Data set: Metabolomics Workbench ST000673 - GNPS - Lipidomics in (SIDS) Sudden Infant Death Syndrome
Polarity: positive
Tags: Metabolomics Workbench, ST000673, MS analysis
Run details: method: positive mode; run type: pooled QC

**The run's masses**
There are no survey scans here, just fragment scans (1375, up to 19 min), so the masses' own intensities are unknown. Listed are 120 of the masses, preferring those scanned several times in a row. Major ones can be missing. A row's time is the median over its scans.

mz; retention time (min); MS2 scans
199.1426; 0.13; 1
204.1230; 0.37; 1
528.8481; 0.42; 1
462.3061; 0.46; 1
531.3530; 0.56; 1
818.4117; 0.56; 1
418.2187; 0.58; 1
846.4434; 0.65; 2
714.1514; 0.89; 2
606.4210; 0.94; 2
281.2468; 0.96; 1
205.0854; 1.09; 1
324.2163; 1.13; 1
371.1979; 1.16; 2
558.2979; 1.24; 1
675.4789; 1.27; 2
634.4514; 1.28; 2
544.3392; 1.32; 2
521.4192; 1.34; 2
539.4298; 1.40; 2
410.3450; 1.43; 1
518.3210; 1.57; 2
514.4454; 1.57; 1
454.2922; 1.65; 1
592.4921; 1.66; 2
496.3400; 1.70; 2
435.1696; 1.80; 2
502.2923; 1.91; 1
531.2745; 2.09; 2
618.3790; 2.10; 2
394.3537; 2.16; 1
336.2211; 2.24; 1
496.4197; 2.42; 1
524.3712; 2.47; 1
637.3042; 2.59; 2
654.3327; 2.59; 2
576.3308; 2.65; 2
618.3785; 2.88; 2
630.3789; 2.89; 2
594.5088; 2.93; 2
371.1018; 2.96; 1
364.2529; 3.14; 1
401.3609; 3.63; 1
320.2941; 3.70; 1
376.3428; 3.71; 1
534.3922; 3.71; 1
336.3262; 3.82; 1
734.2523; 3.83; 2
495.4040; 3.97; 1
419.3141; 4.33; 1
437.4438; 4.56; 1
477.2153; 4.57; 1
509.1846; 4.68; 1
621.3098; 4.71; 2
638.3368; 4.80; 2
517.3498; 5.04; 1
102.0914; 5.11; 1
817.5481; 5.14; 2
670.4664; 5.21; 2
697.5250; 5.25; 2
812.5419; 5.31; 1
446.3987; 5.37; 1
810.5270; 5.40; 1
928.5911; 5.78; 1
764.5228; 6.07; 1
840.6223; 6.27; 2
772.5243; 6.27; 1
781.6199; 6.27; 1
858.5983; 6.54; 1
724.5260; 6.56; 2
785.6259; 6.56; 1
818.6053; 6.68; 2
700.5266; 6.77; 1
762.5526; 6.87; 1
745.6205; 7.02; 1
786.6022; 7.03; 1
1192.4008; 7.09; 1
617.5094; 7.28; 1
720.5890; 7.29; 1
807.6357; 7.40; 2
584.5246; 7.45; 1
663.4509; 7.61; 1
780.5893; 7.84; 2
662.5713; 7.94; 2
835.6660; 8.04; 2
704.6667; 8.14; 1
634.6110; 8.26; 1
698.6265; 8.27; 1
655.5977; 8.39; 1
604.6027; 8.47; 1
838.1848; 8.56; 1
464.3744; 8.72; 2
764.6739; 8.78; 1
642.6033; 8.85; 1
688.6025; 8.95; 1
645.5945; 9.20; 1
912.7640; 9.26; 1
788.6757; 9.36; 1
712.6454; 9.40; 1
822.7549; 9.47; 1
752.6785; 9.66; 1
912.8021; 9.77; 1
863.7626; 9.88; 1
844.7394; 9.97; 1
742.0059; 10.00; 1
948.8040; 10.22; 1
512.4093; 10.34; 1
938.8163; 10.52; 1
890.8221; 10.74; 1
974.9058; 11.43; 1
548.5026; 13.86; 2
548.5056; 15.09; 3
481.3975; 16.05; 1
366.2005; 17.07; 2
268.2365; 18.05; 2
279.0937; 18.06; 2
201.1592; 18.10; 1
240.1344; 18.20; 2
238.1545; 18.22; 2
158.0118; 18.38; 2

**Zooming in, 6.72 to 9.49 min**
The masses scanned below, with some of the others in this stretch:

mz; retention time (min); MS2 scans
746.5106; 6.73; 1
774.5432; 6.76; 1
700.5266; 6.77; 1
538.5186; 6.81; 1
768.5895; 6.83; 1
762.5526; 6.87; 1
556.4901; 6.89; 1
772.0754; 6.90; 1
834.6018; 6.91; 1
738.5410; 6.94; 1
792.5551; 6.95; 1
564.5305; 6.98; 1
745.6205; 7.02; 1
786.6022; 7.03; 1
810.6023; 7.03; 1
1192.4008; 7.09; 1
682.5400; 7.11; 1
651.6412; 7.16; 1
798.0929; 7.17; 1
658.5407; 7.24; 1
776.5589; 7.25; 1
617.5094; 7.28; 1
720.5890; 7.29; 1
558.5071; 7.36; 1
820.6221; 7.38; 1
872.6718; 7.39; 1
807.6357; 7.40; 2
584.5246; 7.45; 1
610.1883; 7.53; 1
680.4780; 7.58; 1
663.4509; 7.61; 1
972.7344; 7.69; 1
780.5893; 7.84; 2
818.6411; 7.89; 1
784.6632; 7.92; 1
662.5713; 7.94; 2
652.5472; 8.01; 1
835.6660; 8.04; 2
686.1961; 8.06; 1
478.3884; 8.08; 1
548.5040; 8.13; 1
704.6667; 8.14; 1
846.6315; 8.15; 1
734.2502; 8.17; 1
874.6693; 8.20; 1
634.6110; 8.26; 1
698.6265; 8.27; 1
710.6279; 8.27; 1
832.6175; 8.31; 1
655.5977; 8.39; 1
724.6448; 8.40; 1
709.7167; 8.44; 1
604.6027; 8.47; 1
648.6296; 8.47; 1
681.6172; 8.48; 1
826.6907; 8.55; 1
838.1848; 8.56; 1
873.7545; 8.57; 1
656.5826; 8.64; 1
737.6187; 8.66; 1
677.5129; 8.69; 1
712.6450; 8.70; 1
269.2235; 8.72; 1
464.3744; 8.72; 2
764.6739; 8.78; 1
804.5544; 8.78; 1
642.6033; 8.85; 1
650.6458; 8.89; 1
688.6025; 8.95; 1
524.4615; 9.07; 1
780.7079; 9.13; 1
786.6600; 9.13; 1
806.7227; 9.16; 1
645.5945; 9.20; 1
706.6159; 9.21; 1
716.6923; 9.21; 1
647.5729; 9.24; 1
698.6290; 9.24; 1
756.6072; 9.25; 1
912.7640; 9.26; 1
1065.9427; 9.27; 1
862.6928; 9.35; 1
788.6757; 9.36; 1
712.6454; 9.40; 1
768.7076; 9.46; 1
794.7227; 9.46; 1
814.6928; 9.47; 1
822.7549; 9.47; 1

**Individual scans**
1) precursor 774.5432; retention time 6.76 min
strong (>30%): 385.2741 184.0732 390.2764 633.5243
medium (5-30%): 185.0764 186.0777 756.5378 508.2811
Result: The ion is C45H77NO7P+.
Assigned peaks: 184.0732 = C5H15NO4P+; 385.2741 = C25H37O3+; 390.2764 = C20H41NO4P+; 508.2811 = C27H43NO6P+; 633.5243 = C43H69O3+; 756.5378 = C45H75NO6P+ (loss of H2O)

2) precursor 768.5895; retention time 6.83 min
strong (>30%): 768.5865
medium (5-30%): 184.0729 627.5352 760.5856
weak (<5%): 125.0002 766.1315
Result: ether phosphatidylcholine; PC O-36:4; C44H82NO7P; [M+H]+.
Assigned peaks: 125.0002 = C2H6O4P+; 184.0729 = C5H15NO4P+; 627.5352 = C41H71O4+; 768.5865 = precursor

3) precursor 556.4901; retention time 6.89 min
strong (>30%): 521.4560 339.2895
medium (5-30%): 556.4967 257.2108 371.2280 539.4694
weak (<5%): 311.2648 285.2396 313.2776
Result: Likely formula C33H62O5 ([M+NH4]+, ion C33H66NO5+). Likely class: Glycerolipids.
Assigned peaks: 257.2108 = C15H29O3+; 339.2895 = C21H39O3+; 521.4560 = C33H61O4+ (loss of H2O + NH3); 539.4694 = C33H63O5+ (loss of NH3); 556.4967 = precursor

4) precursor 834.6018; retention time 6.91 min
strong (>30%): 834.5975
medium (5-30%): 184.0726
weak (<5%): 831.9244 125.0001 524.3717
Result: Likely the lipid PC 40:6 (C48H84NO8P, [M+H]+).
Assigned peaks: 125.0001 = C2H6O4P+; 184.0726 = C5H15NO4P+; 834.5975 = precursor

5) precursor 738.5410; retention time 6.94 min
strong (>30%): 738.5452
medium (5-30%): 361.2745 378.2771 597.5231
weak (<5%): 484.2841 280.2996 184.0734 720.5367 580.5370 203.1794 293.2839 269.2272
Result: The ion is C42H77NO7P+.
Assigned peaks: 184.0734 = C5H15NO4P+; 203.1794 = C15H23+; 280.2996 = C19H38N+; 293.2839 = C20H37O+; 361.2745 = C23H37O3+; 378.2771 = C19H41NO4P+; 484.2841 = C25H43NO6P+; 597.5231 = C40H69O3+; 720.5367 = C42H75NO6P+ (loss of H2O); 738.5452 = precursor

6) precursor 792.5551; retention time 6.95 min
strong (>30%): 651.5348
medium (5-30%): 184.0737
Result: The ion is C45H79NO8P+.
Assigned peaks: 184.0737 = C5H15NO4P+; 651.5348 = C43H71O4+

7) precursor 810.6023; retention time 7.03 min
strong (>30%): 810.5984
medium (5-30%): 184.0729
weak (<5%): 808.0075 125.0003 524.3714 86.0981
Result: PC 38:4, C46H84NO8P, [M+H]+; phosphatidylcholine by its class-specific fragments.
Assigned peaks: 125.0003 = C2H6O4P+; 184.0729 = C5H15NO4P+; 524.3714 = C26H55NO7P+; 810.5984 = precursor

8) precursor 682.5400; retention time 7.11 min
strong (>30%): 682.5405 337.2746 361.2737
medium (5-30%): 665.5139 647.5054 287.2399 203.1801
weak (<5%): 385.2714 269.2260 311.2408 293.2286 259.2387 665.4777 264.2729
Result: Level 3: DG 40:8 | C43H68O5 | [M+NH4]+.
Assigned peaks: 203.1801 = C15H23+; 269.2260 = C20H29+; 337.2746 = C21H37O3+; 361.2737 = C23H37O3+; 647.5054 = C43H67O4+ (loss of H2O + NH3); 665.5139 = C43H69O5+ (loss of NH3); 682.5405 = precursor

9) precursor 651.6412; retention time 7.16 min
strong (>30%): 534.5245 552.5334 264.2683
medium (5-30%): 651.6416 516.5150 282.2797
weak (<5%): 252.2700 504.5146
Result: [M+NH4]+ of Cer 41:2;O2, C41H79NO3.
Assigned peaks: 252.2700 = C17H34N+; 264.2683 = C18H34N+; 282.2797 = C18H36NO+; 534.5245 = C35H68NO2+; 552.5334 = C35H70NO3+ (loss of C6H13N); 651.6416 = precursor

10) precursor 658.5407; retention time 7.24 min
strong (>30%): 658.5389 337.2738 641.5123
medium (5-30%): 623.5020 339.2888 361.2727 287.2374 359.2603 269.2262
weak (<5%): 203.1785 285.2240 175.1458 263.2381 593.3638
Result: Fragments are those of a diacylglycerol. Mass fits DG 38:6, C41H68O5, as [M+NH4]+.
Assigned peaks: 203.1785 = C15H23+; 269.2262 = C20H29+; 287.2374 = C20H31O+; 337.2738 = C21H37O3+; 339.2888 = C21H39O3+; 361.2727 = C23H37O3+; 623.5020 = C41H67O4+ (loss of H2O + NH3); 641.5123 = C41H69O5+ (loss of NH3); 658.5389 = precursor

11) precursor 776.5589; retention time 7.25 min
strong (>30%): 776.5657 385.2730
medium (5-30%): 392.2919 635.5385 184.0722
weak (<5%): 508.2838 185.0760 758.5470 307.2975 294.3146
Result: The ion is best explained as C45H79NO7P+.
Assigned peaks: 392.2919 = C20H43NO4P+; 508.2838 = C27H43NO6P+; 776.5657 = precursor

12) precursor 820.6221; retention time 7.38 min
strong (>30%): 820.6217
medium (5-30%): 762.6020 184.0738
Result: Ion formula probably C48H87NO7P+. This scan alone may not settle the call.

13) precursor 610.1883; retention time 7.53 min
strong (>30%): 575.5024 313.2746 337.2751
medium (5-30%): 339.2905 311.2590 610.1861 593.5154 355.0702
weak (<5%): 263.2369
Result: Reads as siloxane background ion.

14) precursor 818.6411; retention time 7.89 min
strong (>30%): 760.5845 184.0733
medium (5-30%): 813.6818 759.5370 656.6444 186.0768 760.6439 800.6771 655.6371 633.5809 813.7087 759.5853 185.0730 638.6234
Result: The ion is C47H90NNaO6P+. This ion alone may not settle the call.

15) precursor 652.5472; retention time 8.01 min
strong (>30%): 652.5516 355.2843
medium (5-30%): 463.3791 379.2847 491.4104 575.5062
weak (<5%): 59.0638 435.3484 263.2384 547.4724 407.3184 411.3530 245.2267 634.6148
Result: Ion formula probably C39H74NO6+.
Assigned peaks: 263.2384 = C18H31O+; 355.2843 = C21H39O4+; 379.2847 = C23H39O4+; 407.3184 = C25H43O4+; 435.3484 = C27H47O4+; 463.3791 = C29H51O4+; 491.4104 = C31H55O4+; 547.4724 = C35H63O4+; 575.5062 = C37H67O4+ (loss of C2H7NO2); 652.5516 = precursor

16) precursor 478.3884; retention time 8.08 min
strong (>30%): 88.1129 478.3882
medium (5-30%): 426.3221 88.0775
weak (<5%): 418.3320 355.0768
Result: The ion is C29H52NO4+. This scan alone may not settle the call.
Assigned peaks: 88.1129 = C5H14N+; 418.3320 = C26H44NO3+ (loss of C3H8O); 478.3882 = precursor

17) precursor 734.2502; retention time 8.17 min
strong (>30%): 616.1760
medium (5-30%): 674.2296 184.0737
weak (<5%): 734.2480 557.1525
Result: Mass differences fit C2H4O2 to 674.2296. Formula candidates: C31H44NO19+, score 0.38.

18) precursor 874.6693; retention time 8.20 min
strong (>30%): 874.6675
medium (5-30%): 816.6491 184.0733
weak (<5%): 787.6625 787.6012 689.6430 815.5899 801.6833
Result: Ion formula probably C52H93NO7P+.
Assigned peaks: 184.0733 = C5H15NO4P+; 689.6430 = C45H85O4+; 787.6012 = C48H84O6P+ (loss of C4H9NO); 874.6675 = precursor

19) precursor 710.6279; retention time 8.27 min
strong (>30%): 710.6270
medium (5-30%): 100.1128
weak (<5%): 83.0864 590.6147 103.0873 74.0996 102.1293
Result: Low-mass fragments fit 103.0873 C4H11N2O+, 100.1128 C6H14N+, 83.0864 C6H11+.

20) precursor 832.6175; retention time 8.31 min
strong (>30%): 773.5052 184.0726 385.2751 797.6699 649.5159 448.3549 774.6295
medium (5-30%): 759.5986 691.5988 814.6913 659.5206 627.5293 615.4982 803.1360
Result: The ion is C49H87NO7P+. This scan alone may not settle the call.
Assigned peaks: 184.0726 = C5H15NO4P+; 385.2751 = C25H37O3+; 448.3549 = C24H51NO4P+; 659.5206 = C41H72O4P+

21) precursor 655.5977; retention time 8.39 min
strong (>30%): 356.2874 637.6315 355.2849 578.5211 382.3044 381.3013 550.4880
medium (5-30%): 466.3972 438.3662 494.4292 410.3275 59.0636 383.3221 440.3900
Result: Ion formula probably C39H79N2O5+. This ion alone may not settle the call.

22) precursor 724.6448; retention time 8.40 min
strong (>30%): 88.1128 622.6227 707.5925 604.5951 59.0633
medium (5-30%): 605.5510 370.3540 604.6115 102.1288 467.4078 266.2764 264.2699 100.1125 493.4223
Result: Ion formula probably C44H86NO6+.
Assigned peaks: 264.2699 = C18H34N+; 467.4078 = C29H55O4+; 605.5510 = C39H73O4+

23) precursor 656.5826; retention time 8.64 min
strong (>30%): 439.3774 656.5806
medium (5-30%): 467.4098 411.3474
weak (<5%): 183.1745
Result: Lipid: TG 36:0 (C39H74O6, [M+NH4]+).
Assigned peaks: 183.1745 = C12H23O+; 411.3474 = C25H47O4+; 439.3774 = C27H51O4+; 467.4098 = C29H55O4+; 656.5806 = precursor

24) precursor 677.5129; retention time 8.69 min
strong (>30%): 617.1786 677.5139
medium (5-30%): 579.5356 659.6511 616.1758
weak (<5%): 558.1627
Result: Comes out with scan 23, and together they fit one molecule, C39H74O6, as [M+NH4]+ there and [M+K]+ here. That would make the ion C39H74KO6+.

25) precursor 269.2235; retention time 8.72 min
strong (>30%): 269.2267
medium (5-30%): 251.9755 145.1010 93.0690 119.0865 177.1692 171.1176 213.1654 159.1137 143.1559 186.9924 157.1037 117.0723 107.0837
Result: Low-mass fragments fit 119.0865 C9H11+.

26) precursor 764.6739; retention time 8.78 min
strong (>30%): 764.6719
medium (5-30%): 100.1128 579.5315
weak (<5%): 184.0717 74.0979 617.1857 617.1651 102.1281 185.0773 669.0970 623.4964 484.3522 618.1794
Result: Low-mass fragments fit 102.1281 C6H16N+, 100.1128 C6H14N+.

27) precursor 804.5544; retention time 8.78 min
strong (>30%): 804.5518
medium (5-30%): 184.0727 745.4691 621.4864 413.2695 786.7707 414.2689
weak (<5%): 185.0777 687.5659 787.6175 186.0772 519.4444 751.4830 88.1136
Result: A weak lead: PC 38:7, C46H78NO8P, [M+H]+.
Assigned peaks: 184.0727 = C5H15NO4P+; 413.2695 = C26H37O4+; 804.5518 = precursor

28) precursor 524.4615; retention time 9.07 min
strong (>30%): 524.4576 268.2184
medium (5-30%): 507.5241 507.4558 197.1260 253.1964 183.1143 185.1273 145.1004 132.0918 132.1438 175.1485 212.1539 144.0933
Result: Low-mass fragments fit 145.1004 C11H13+.

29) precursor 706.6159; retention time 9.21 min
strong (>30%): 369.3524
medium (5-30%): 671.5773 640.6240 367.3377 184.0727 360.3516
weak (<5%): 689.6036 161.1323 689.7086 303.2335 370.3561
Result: Likely the lipid CE 20:4;O (C47H76O3, [M+NH4]+). This scan alone may not settle the call.
Assigned peaks: 367.3377 = C27H43+; 369.3524 = C27H45+; 671.5773 = C47H75O2+ (loss of H2O + NH3)

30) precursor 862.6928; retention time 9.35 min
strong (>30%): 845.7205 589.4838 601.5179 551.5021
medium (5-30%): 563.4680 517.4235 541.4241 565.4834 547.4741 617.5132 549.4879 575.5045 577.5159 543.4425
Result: The ion is C55H92NO6+.
Assigned peaks: 517.4235 = C33H57O4+; 541.4241 = C35H57O4+; 543.4425 = C35H59O4+; 547.4741 = C35H63O4+; 549.4879 = C35H65O4+; 551.5021 = C35H67O4+; 563.4680 = C35H63O5+; 565.4834 = C35H65O5+; 575.5045 = C37H67O4+; 589.4838 = C37H65O5+; 601.5179 = C39H69O4+; 617.5132 = C39H69O5+

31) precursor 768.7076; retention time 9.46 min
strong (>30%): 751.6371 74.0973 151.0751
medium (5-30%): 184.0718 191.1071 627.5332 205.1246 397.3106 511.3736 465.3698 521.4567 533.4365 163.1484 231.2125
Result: Ion formula probably C47H94NO6+. This spectrum alone may not be enough to confirm it.

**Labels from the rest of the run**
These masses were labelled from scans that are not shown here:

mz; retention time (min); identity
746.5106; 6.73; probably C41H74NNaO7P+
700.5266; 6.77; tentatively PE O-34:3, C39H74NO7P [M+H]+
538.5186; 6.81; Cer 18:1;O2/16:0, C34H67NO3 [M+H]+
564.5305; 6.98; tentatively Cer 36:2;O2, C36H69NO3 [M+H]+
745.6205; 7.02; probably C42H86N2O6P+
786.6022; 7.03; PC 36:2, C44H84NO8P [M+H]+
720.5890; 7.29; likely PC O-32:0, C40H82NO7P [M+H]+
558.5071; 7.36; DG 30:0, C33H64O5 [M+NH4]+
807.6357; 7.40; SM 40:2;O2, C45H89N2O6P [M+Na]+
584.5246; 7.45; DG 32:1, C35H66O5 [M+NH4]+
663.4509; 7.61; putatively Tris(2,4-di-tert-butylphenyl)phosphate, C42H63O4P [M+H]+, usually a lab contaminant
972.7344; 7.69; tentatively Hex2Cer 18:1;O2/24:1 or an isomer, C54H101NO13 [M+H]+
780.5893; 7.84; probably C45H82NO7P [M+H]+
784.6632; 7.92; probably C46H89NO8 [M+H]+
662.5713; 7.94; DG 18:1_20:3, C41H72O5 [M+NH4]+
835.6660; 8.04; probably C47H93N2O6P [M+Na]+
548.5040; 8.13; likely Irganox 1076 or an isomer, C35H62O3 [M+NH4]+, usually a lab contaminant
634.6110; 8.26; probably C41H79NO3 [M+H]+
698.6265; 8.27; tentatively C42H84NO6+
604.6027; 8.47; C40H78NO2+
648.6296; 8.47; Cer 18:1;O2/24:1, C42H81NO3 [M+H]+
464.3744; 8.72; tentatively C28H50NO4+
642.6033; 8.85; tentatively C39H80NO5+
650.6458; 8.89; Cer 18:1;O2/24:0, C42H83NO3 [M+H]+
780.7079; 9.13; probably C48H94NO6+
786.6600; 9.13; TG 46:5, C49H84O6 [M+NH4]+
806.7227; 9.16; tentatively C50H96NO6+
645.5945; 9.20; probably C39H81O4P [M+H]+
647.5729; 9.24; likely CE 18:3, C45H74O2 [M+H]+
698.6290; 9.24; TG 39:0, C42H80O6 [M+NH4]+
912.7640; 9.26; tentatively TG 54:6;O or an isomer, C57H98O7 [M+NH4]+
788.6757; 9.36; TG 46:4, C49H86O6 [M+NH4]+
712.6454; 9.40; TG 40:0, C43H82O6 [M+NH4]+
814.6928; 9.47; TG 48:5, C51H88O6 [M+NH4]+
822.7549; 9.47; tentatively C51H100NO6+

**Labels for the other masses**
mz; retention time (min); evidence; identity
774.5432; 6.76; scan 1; C45H77NO7P+
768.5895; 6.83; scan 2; PC O-36:4, C44H82NO7P [M+H]+
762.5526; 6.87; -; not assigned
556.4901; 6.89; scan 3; probably C33H62O5 [M+NH4]+
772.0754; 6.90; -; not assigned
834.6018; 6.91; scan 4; likely PC 40:6, C48H84NO8P [M+H]+
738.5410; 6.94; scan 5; C42H77NO7P+
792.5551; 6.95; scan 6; C45H79NO8P+
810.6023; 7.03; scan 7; PC 38:4, C46H84NO8P [M+H]+
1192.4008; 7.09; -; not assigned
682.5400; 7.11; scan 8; DG 40:8, C43H68O5 [M+NH4]+
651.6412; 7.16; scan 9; Cer 41:2;O2, C41H79NO3 [M+NH4]+
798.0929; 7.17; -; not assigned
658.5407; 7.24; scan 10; DG 38:6, C41H68O5 [M+NH4]+
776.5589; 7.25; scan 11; C45H79NO7P+
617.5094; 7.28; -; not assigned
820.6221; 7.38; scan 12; tentatively C48H87NO7P+
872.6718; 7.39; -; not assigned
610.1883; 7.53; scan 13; probably a siloxane background ion
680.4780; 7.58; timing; probably [M+NH4]+ of the molecule that gives 663.4509 (putatively Tris(2,4-di-tert-butylphenyl)phosphate), usually a lab contaminant
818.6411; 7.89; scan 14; probably C47H90NNaO6P+
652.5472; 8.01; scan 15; tentatively C39H74NO6+
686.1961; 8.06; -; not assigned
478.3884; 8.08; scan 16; probably C29H52NO4+
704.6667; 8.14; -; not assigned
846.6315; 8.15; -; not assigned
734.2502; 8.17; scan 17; not assigned
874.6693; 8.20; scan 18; tentatively C52H93NO7P+
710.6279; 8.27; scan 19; not assigned
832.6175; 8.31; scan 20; probably C49H87NO7P+
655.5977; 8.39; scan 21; tentatively C39H79N2O5+
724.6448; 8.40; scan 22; tentatively C44H86NO6+
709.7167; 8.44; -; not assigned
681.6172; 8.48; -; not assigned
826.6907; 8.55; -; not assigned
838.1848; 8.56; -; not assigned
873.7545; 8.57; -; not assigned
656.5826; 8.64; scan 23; TG 36:0, C39H74O6 [M+NH4]+
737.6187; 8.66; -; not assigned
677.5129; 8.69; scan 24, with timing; probably [M+K]+ of the molecule that gives 656.5826 (TG 36:0)
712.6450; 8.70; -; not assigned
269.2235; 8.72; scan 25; not assigned
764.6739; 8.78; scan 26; not assigned
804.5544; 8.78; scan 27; tentatively PC 38:7, C46H78NO8P [M+H]+
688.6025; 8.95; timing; probably [M+K]+ of the molecule that gives 650.6458 (Cer 18:1;O2/24:0)
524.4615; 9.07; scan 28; not assigned
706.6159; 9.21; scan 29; likely CE 20:4;O, C47H76O3 [M+NH4]+
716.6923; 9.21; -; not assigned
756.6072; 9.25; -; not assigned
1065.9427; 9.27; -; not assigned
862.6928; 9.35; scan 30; C55H92NO6+
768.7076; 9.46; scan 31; tentatively C47H94NO6+
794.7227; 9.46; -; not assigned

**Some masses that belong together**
- At 7.61 min, 2 masses probably come from one molecule, putatively Tris(2,4-di-tert-butylphenyl)phosphate (C42H63O4P), usually a lab contaminant: 663.4509 [M+H]+ and 680.4780 [M+NH4]+.
- At 8.64 min, 2 masses probably come from one molecule, TG 36:0 (C39H74O6): 656.5826 [M+NH4]+ and 677.5129 [M+K]+.
- At 8.89 min, 2 masses probably come from one molecule, Cer 18:1;O2/24:0 (C42H83NO3): 650.6458 [M+H]+ and 688.6025 [M+K]+.